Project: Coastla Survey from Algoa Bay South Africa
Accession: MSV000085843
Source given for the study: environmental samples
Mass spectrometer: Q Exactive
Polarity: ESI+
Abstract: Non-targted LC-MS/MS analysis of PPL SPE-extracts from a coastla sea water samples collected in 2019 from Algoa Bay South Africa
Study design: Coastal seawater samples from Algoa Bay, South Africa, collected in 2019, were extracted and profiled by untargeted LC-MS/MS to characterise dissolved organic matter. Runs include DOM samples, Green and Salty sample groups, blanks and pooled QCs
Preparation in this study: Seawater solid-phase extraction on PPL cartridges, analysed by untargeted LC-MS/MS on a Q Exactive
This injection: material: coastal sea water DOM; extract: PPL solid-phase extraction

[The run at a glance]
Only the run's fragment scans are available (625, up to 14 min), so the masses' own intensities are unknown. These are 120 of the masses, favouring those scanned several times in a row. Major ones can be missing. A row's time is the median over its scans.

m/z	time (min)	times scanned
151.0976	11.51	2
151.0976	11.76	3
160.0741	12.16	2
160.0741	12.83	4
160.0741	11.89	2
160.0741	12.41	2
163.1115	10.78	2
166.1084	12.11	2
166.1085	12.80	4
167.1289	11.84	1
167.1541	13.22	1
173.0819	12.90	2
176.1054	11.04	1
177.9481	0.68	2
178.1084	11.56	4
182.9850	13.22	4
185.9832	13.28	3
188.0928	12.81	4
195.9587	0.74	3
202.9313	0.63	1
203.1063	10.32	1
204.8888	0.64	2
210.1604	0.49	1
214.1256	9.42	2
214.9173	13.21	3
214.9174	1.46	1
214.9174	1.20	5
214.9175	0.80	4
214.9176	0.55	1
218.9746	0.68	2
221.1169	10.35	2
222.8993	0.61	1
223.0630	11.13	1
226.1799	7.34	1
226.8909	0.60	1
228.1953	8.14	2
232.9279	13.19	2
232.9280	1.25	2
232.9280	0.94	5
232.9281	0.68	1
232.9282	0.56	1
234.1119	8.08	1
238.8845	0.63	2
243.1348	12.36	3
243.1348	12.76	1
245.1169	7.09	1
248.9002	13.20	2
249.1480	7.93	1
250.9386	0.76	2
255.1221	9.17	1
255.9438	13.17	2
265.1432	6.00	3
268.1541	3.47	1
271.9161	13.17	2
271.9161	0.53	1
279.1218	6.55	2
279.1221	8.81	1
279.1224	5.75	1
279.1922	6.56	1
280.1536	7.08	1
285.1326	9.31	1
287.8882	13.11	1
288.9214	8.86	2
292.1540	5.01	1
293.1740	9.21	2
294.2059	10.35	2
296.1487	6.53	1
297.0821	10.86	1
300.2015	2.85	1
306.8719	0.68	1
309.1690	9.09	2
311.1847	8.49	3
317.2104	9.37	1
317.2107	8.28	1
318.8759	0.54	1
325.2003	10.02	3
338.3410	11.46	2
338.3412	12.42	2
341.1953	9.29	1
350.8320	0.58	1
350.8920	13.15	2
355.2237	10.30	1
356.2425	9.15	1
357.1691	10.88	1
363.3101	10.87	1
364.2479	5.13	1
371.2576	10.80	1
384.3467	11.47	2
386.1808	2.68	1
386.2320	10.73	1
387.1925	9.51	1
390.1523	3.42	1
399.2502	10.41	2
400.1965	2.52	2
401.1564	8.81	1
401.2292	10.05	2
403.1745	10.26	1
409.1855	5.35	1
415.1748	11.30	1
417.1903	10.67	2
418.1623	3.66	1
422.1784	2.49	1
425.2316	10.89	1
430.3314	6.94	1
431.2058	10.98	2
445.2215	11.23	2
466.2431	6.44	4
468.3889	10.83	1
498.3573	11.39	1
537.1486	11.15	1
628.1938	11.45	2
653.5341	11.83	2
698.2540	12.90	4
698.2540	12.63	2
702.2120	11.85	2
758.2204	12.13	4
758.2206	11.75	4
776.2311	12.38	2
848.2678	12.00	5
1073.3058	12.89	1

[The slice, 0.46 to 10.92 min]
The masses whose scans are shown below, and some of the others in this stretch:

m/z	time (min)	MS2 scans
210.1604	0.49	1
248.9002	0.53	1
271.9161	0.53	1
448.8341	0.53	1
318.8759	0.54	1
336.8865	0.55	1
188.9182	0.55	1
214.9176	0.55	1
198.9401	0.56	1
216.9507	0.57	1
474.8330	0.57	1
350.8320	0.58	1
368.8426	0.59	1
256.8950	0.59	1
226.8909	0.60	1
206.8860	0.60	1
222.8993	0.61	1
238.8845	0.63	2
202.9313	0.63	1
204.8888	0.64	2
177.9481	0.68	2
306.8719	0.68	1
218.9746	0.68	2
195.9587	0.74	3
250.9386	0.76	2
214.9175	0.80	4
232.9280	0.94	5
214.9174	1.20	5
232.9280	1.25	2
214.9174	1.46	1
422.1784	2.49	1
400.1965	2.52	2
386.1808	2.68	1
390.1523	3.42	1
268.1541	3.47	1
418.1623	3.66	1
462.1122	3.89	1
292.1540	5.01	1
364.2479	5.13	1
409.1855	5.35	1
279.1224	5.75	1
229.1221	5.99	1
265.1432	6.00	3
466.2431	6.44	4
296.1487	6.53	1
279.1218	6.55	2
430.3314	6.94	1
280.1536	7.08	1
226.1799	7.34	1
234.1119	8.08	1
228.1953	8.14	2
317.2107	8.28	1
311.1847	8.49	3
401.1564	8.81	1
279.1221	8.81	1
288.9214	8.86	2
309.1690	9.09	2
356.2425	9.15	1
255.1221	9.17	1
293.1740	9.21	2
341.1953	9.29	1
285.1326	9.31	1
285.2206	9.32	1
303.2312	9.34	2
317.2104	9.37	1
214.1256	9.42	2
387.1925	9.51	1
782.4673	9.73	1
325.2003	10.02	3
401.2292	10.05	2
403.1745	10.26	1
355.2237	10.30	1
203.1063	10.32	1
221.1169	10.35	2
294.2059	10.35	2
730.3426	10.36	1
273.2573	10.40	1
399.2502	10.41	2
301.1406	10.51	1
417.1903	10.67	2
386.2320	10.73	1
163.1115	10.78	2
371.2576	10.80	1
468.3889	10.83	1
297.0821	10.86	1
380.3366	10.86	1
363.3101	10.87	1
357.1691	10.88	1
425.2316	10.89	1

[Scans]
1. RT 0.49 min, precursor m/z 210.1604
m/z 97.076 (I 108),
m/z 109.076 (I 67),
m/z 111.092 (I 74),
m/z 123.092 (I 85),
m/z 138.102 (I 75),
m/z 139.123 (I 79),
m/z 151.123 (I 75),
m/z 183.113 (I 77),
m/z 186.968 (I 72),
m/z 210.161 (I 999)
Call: C11H20N3O+; most likely C11H19N3O as [M+H]+. No structure assigned. This scan alone may not settle the call. (p = 0.77).
Peaks:
  97.076 = C5H9N2+
  109.076 = C6H9N2+
  111.092 = C6H11N2+ (loss of C5H9NO)
  123.092 = C7H11N2+ (loss of C4H9NO)
  138.102 = C7H12N3+ (loss of C4H8O)
  139.123 = C8H15N2+ (loss of C3H5NO)
  151.123 = C9H15N2+ (loss of C2H5NO)
  210.161 = C11H20N3O+ precursor

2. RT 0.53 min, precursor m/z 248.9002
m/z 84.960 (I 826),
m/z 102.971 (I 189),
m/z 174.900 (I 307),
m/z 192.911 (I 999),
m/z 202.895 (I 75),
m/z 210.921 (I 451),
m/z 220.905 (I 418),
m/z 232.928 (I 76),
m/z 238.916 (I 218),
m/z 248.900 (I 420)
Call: Likely inorganic or metal-containing ion. (p = 0.80)

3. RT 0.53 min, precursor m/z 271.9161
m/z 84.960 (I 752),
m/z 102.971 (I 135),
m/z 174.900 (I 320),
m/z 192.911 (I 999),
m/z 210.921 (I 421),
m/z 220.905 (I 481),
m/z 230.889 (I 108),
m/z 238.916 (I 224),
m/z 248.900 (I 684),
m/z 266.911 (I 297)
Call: Likely inorganic or metal-containing ion. (p = 0.80)

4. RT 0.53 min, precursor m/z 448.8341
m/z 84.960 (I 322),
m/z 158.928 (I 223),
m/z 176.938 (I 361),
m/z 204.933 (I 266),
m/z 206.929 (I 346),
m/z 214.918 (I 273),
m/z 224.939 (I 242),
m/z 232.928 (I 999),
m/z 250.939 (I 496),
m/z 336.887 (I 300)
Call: Likely inorganic or metal-containing ion. (p = 0.80)

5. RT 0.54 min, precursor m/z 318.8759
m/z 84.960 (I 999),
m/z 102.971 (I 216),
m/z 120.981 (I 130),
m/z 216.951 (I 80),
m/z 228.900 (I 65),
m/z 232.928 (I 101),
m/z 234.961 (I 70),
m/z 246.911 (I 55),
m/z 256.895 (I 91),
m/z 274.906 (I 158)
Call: Likely inorganic or metal-containing ion. (p = 0.80)

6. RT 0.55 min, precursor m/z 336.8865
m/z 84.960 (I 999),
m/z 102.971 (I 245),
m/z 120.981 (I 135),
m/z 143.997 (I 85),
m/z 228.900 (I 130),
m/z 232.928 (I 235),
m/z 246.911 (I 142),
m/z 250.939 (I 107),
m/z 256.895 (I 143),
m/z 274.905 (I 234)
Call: Likely inorganic or metal-containing ion. (p = 0.80)

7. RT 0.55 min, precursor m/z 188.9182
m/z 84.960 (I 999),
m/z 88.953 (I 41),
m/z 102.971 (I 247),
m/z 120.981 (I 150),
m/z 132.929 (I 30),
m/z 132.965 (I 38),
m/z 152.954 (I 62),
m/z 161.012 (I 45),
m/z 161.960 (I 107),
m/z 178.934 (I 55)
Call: Likely inorganic or metal-containing ion. (p = 0.80)

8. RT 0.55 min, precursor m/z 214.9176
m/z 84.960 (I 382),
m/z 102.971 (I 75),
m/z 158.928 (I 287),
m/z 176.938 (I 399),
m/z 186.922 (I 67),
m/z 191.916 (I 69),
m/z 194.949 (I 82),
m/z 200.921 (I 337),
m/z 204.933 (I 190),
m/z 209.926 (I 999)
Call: Likely inorganic or metal-containing ion. (p = 0.80)

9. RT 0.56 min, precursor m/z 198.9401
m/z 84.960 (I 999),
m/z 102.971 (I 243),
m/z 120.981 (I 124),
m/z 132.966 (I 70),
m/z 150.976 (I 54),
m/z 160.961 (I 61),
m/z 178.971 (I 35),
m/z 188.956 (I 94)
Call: Likely inorganic or metal-containing ion. (p = 0.80)

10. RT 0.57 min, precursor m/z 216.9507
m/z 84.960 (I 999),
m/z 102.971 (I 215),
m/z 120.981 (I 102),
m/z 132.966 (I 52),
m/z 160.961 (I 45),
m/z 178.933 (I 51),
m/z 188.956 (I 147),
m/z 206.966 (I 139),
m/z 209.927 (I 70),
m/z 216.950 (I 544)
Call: Likely inorganic or metal-containing ion. (p = 0.80)

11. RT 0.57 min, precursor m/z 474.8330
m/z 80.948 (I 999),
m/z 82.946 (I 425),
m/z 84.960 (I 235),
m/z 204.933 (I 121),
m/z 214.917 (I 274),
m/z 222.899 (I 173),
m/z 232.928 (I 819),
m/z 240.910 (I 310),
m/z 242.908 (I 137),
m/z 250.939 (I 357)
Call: Likely inorganic or metal-containing ion. (p = 0.80)

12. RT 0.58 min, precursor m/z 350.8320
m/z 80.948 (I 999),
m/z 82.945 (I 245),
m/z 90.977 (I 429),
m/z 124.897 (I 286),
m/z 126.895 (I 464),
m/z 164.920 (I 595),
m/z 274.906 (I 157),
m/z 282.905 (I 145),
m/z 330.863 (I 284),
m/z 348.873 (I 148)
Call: Likely inorganic or metal-containing ion. (p = 0.80)

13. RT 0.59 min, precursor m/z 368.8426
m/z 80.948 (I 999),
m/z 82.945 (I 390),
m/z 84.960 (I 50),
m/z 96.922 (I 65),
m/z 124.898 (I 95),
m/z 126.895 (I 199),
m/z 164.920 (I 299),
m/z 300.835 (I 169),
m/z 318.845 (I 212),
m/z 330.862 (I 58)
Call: Likely inorganic or metal-containing ion. (p = 0.65)

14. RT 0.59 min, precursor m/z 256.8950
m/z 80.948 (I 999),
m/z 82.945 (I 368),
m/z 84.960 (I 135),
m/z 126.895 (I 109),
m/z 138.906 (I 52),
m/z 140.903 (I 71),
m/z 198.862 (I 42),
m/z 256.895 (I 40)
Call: Likely inorganic or metal-containing ion. (p = 0.80)

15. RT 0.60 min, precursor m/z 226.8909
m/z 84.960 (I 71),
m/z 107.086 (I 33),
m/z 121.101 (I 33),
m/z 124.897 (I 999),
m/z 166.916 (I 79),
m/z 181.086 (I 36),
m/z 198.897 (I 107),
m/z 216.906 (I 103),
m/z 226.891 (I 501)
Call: Likely inorganic or metal-containing ion. (p = 0.80)

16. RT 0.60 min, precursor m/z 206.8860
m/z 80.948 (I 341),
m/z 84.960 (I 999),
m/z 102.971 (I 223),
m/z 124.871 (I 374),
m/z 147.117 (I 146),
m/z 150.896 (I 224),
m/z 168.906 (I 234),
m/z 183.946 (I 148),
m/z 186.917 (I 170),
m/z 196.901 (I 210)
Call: Likely inorganic or metal-containing ion. (p = 0.80)

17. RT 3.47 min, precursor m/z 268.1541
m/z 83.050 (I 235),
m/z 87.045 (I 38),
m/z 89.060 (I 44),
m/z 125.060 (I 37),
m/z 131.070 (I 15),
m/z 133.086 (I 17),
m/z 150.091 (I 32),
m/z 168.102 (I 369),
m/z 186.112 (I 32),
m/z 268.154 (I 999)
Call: Composition C14H22NO4+; not identified further. (p = 1.00).
Peaks:
  83.050 = C5H7O+
  87.045 = C4H7O2+
  125.060 = C7H9O2+
  131.070 = C6H11O3+
  150.091 = C9H12NO+
  168.102 = C9H14NO2+
  268.154 = C14H22NO4+ precursor

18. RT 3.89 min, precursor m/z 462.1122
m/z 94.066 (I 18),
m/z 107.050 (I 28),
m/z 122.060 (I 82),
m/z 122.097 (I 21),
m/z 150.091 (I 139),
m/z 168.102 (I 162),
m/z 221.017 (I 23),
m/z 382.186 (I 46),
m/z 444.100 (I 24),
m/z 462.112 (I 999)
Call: C19H29BrNO7+; most likely C19H28BrNO7 as [M+H]+. No structure assigned. (p = 0.96). Likely class: Macrolides and analogues.
Peaks:
  94.066 = C6H8N+
  107.050 = C7H7O+
  122.060 = C7H8NO+
  122.097 = C8H12N+
  150.091 = C9H12NO+
  168.102 = C9H14NO2+
  221.017 = C8H14BrO2+
  382.186 = C19H28NO7+ (loss of HBr)
  462.112 = C19H29BrNO7+ precursor
Possible structures for C19H28BrNO7 [M+H]+ (probability):
  CC1CC(O)(C(C)Br)C(=O)OC2CCN(C)CC=C(COC(=O)C1(C)O)C2=O (in silico) (13%)
  CC1CC(O)(C(C)O)C(=O)OC2CCN(C)CC=C(COC(=O)C1(C)Br)C2=O (in silico) (4%)
  none of these (83%)

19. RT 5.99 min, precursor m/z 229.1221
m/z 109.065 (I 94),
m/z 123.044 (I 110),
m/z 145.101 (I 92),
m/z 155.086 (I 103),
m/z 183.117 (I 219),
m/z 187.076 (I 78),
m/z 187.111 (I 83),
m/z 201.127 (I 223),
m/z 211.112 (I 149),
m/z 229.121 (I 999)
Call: Composition C15H17O2+; not identified further. (p = 1.00).
Peaks:
  109.065 = C7H9O+
  123.044 = C7H7O2+
  145.101 = C11H13+ (loss of C4H4O2)
  155.086 = C12H11+ (loss of C3H6O2)
  183.117 = C14H15+ (loss of CH2O2)
  187.076 = C12H11O2+ (loss of C3H6)
  187.111 = C13H15O+ (loss of C2H2O)
  201.127 = C14H17O+ (loss of CO)
  211.112 = C15H15O+ (loss of H2O)
  229.121 = C15H17O2+ precursor

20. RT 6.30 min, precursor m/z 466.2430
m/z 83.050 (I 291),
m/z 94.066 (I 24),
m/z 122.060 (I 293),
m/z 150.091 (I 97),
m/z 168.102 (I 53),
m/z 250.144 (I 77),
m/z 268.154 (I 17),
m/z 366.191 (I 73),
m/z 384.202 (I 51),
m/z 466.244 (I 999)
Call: Composition C24H36NO8+; not identified further. (p = 0.92).
Peaks:
  83.050 = C5H7O+
  94.066 = C6H8N+
  122.060 = C7H8NO+
  150.091 = C9H12NO+
  168.102 = C9H14NO2+
  250.144 = C14H20NO3+
  268.154 = C14H22NO4+
  366.191 = C19H28NO6+
  384.202 = C19H30NO7+ (loss of C5H6O)
  466.244 = C24H36NO8+ precursor

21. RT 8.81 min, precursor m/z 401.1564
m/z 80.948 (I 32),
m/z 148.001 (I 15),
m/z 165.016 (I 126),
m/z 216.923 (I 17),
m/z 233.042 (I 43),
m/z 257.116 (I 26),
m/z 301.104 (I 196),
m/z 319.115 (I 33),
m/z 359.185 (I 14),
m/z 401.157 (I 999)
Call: C20H26NaO7+; most likely C20H26O7 as [M+Na]+. No structure assigned. (p = 0.96).
Peaks:
  165.016 = C6H6NaO4+
  257.116 = C14H18NaO3+
  301.104 = C15H18NaO5+
  401.157 = C20H26NaO7+ precursor
Possible structures for C20H26O7 [M+Na]+ (probability):
  CC=C(C)C(=O)OC(C1=C(C)C(=O)OC1O)C1(C)C(C)CCC2OC21C=O (20%)
  CC(C)=CC(=O)OC(C1=C(C)C(=O)OC1O)C1(C)C(C)CCC2OC21C=O (16%)
  CC(C)=CC(=O)OC(C1=C(C)C(=O)OC1O)C1(C)C(C(=O)O)=CCCC1C (8%)
  CC=C(C)C(=O)OC(C1=C(C)C(=O)OC1O)C1(C)C(=CO)C(=O)CCC1C (7%)
  CC(C)=CC(=O)OC(C1=C(C)C(=O)OC1O)C1(C)C(=CO)C(=O)CCC1C (6%)
  none of these (43%)

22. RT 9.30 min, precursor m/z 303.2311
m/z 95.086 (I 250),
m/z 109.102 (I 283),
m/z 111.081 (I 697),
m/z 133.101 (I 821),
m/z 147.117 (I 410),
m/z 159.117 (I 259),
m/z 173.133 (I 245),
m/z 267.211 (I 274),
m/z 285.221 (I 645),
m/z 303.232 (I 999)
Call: Composition C20H31O2+; not identified further. (p = 1.00).
Peaks:
  95.086 = C7H11+
  109.102 = C8H13+
  111.081 = C7H11O+
  133.101 = C10H13+
  147.117 = C11H15+
  159.117 = C12H15+
  173.133 = C13H17+
  267.211 = C20H27+ (loss of 2 H2O)
  303.232 = C20H31O2+ precursor

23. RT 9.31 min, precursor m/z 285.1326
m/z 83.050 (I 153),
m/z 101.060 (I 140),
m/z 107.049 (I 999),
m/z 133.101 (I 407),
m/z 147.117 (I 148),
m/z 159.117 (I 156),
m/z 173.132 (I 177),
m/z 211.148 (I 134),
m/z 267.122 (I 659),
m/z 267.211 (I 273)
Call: C14H21O6+; most likely C14H20O6 as [M+H]+. No structure assigned. (p = 0.97).
Peaks:
  83.050 = C5H7O+
  101.060 = C5H9O2+
  107.049 = C7H7O+
  133.101 = C10H13+
  147.117 = C11H15+
  159.117 = C12H15+
  173.132 = C13H17+

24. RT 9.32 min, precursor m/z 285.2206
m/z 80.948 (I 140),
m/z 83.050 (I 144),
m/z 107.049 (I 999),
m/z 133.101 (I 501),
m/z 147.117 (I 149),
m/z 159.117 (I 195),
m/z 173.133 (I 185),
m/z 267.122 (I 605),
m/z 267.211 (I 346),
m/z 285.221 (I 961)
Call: Composition C20H29O+; not identified further. (p = 1.00).
Peaks:
  83.050 = C5H7O+
  107.049 = C7H7O+
  133.101 = C10H13+
  147.117 = C11H15+
  159.117 = C12H15+
  173.133 = C13H17+
  267.211 = C20H27+ (loss of H2O)
  285.221 = C20H29O+ precursor

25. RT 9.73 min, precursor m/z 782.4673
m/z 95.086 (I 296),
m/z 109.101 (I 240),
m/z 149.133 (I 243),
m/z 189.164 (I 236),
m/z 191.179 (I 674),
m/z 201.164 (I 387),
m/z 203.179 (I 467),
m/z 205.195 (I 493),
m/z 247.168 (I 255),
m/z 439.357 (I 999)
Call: C41H68NO13+; most likely C41H64O13 as [M+NH4]+. No structure assigned. (p = 1.00). Likely class: Prenol lipids.
Peaks:
  95.086 = C7H11+
  109.101 = C8H13+
  149.133 = C11H17+
  189.164 = C14H21+
  191.179 = C14H23+
  201.164 = C15H21+
  203.179 = C15H23+
  205.195 = C15H25+
  439.357 = C30H47O2+
Possible structures for C41H64O13 [M+NH4]+ (probability):
  Narcissiflorine, CC1(C)CCC2(C(=O)O)CCC3(C)C(=CCC4C5(C)CCC(OC6OC(C(=O)O)C(OC7OC(CO)C(O)C7O)C(O)C6O)C(C)(C)C5CCC43C)C2C1 (16%)
  Momordin Ic, CC1(C)CCC2(C(=O)O)CCC3(C)C(=CCC4C5(C)CCC(OC6OC(C(=O)O)C(O)C(OC7OCC(O)C(O)C7O)C6O)C(C)(C)C5CCC43C)C2C1 (11%)
  none of these (73%)

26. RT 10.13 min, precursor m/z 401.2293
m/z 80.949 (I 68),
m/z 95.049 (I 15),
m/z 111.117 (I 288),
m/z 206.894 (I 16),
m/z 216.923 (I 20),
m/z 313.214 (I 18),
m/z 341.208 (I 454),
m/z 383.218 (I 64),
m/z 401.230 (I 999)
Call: C22H34NaO5+; most likely C22H34O5 as [M+Na]+. No structure assigned. (p = 0.95). Likely class: Prenol lipids.
Peaks:
  111.117 = C8H15+
  313.214 = C19H30NaO2+ (loss of C3H4O3)
  341.208 = C20H30NaO3+ (loss of C2H4O2)
  401.230 = C22H34NaO5+ precursor

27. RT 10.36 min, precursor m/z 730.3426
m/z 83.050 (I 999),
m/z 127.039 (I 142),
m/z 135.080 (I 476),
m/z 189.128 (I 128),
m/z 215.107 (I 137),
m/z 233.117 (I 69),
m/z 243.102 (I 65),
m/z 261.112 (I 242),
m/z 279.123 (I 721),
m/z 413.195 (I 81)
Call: C38H52NO13+; most likely C38H48O13 as [M+NH4]+. No structure assigned. (p = 0.97).
Peaks:
  83.050 = C5H7O+
  127.039 = C6H7O3+
  135.080 = C9H11O+
  189.128 = C13H17O+
  215.107 = C14H15O2+
  233.117 = C14H17O3+
  243.102 = C15H15O3+
  261.112 = C15H17O4+
  279.123 = C15H19O5+

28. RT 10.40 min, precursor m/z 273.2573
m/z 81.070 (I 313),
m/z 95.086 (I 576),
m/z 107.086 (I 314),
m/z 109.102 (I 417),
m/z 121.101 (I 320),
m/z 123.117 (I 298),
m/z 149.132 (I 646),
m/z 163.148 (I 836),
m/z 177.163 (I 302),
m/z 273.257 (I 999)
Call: Composition C20H33+; not identified further. (p = 1.00).
Peaks:
  81.070 = C6H9+
  95.086 = C7H11+
  107.086 = C8H11+
  109.102 = C8H13+
  121.101 = C9H13+
  123.117 = C9H15+
  149.132 = C11H17+
  163.148 = C12H19+
  177.163 = C13H21+ (loss of C7H12)
  273.257 = C20H33+ precursor

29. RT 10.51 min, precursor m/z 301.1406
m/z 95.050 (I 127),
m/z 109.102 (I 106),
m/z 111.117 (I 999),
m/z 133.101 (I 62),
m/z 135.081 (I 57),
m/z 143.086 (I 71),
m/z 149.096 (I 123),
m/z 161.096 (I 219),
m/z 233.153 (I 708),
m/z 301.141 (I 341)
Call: Composition C16H22NaO4+; not identified further. This ion alone may not settle the call. (p = 0.98).
Peaks:
  95.050 = C6H7O+
  109.102 = C8H13+
  111.117 = C8H15+
  133.101 = C10H13+
  135.081 = C9H11O+
  143.086 = C11H11+
  149.096 = C10H13O+
  161.096 = C11H13O+
  233.153 = C15H21O2+ (loss of CHNaO2)
  301.141 = C16H22NaO4+ precursor

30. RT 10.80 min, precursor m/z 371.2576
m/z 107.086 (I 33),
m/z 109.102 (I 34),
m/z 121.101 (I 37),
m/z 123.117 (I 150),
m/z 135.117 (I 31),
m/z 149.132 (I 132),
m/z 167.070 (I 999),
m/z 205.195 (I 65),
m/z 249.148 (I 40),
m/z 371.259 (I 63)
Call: Composition C24H35O3+; not identified further. (p = 1.00). Likely class: Prenol lipids.
Peaks:
  123.117 = C9H15+
  149.132 = C11H17+
  167.070 = C9H11O3+
  205.195 = C15H25+
  249.148 = C15H21O3+
  371.259 = C24H35O3+ precursor

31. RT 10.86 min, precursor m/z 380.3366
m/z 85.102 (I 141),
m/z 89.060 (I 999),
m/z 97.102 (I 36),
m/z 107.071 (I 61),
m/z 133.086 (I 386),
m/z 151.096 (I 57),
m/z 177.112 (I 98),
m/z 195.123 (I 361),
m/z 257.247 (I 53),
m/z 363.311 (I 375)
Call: [M+NH4]+ of C20H42O5; probably 3,6,9,12-Tetraoxatetracosan-1-ol, CCCCCCCCCCCCOCCOCCOCCOCCO or a near isomer. (p = 0.83). Likely class: Organooxygen compounds.
Peaks:
  85.102 = C6H13+
  107.071 = C4H11O3+
  151.096 = C6H15O4+
  195.123 = C8H19O5+
  363.311 = C20H43O5+ (loss of NH3)

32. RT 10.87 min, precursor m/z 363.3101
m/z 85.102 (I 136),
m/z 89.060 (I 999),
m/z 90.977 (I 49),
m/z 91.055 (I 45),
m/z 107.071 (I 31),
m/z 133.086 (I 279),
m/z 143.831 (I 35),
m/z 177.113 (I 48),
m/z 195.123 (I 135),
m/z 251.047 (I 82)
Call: Appears at about the same time as scan 31, and together they fit one molecule, C20H42O5, as [M+NH4]+ there and [M+H]+ here. The ion is then C20H43O5+.
Peaks:
  85.102 = C6H13+
  91.055 = C7H7+
  195.123 = C8H19O5+

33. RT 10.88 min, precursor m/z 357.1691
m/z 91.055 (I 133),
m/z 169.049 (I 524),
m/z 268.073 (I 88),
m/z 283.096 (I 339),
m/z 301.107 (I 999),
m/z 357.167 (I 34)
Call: Composition C21H25O5+; not identified further. (p = 1.00).
Peaks:
  91.055 = C7H7+
  169.049 = C8H9O4+
  283.096 = C17H15O4+ (loss of C4H10O)
  301.107 = C17H17O5+ (loss of C4H8)
  357.167 = C21H25O5+ precursor

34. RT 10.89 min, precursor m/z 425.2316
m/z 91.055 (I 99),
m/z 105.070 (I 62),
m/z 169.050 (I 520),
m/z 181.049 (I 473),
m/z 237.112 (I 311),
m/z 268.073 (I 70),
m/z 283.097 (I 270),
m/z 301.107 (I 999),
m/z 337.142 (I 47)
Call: Composition C26H33O5+; not identified further. (p = 0.99).
Peaks:
  91.055 = C7H7+
  105.070 = C8H9+
  169.050 = C8H9O4+
  181.049 = C9H9O4+
  237.112 = C13H17O4+
  283.097 = C17H15O4+
  301.107 = C17H17O5+

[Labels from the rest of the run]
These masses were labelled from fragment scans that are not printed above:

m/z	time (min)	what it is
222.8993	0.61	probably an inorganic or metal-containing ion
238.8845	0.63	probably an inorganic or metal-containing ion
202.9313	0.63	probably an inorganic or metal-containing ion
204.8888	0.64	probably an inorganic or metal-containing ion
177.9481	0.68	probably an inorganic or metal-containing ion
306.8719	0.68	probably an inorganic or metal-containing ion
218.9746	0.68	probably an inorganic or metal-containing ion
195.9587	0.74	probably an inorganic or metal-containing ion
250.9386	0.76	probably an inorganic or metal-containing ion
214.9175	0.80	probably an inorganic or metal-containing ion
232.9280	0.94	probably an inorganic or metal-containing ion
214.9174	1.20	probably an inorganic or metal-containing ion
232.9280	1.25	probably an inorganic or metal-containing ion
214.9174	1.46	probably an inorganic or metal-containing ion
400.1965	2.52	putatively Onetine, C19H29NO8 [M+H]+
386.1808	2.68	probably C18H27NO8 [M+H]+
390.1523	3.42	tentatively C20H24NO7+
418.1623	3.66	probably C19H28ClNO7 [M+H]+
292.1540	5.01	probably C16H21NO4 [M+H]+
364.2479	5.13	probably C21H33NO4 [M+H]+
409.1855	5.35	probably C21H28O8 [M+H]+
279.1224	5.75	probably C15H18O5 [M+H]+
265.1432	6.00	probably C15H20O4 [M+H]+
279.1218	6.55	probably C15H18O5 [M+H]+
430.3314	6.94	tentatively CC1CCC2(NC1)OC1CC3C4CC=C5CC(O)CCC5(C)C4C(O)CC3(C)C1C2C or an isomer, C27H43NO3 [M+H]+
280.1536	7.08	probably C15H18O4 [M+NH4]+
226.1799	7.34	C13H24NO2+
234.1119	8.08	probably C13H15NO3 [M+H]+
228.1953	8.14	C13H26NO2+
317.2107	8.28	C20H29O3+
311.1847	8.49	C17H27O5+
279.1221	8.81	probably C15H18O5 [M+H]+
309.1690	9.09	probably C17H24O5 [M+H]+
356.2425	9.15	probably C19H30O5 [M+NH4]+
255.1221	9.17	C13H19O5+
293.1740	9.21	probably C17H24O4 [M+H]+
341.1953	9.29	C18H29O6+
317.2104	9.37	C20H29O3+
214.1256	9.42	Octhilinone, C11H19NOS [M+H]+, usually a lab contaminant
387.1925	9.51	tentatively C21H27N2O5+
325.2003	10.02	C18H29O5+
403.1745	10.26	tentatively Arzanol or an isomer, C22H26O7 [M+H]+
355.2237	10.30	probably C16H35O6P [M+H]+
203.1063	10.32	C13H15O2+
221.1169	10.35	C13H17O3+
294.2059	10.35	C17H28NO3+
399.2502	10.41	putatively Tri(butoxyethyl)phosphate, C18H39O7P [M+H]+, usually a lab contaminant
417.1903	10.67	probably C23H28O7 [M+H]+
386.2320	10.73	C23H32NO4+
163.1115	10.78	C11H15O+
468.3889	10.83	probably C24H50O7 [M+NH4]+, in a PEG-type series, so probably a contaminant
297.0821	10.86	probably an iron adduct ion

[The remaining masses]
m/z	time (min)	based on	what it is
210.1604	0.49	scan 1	probably C11H19N3O [M+H]+
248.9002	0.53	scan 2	probably an inorganic or metal-containing ion
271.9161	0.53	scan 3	probably an inorganic or metal-containing ion
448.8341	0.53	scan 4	probably an inorganic or metal-containing ion
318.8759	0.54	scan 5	probably an inorganic or metal-containing ion
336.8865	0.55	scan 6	probably an inorganic or metal-containing ion
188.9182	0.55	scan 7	probably an inorganic or metal-containing ion
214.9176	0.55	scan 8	probably an inorganic or metal-containing ion
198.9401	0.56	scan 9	probably an inorganic or metal-containing ion
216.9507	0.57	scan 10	probably an inorganic or metal-containing ion
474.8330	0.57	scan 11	probably an inorganic or metal-containing ion
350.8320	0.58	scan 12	probably an inorganic or metal-containing ion
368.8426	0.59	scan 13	probably an inorganic or metal-containing ion
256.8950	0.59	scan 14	probably an inorganic or metal-containing ion
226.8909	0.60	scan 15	probably an inorganic or metal-containing ion
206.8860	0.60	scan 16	probably an inorganic or metal-containing ion
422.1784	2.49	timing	probably [M+Na]+ of the molecule that gives 400.1965 (putatively Onetine)
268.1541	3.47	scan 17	C14H22NO4+
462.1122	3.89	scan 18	probably C19H28BrNO7 [M+H]+
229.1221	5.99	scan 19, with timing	probably [M+H-2H2O]+ of the molecule that gives 265.1432 (C15H20O4)
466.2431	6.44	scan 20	C24H36NO8+
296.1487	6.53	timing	probably [M+NH4]+ of the molecule that gives 279.1218 (C15H18O5)
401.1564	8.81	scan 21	probably C20H26O7 [M+Na]+
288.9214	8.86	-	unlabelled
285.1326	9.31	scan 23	probably C14H20O6 [M+H]+
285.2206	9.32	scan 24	C20H29O+
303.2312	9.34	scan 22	C20H31O2+
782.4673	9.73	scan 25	probably C41H64O13 [M+NH4]+
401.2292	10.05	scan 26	probably C22H34O5 [M+Na]+
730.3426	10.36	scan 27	probably C38H48O13 [M+NH4]+
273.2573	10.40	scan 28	C20H33+
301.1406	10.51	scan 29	probably C16H22NaO4+
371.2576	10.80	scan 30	C24H35O3+
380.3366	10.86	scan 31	likely 3,6,9,12-Tetraoxatetracosan-1-ol or an isomer, C20H42O5 [M+NH4]+, usually a lab contaminant
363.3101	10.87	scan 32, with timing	probably [M+H]+ of the molecule that gives 380.3366 (likely 3,6,9,12-Tetraoxatetracosan-1-ol or an isomer), usually a lab contaminant
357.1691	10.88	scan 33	C21H25O5+
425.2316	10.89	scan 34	C26H33O5+

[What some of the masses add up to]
- At 2.52 min, 2 masses probably come from one molecule, putatively Onetine (C19H29NO8): 400.1965 [M+H]+ and 422.1784 [M+Na]+.
- At 6.00 min, 2 masses probably come from one molecule, C15H20O4: 265.1432 [M+H]+ and 229.1221 [M+H-2H2O]+.
- At 6.55 min, 2 masses probably come from one molecule, C15H18O5: 279.1218 [M+H]+ and 296.1487 [M+NH4]+.
- At 10.86 min, 2 masses probably come from one molecule, likely 3,6,9,12-Tetraoxatetracosan-1-ol or an isomer (C20H42O5), usually a lab contaminant: 380.3366 [M+NH4]+ and 363.3101 [M+H]+.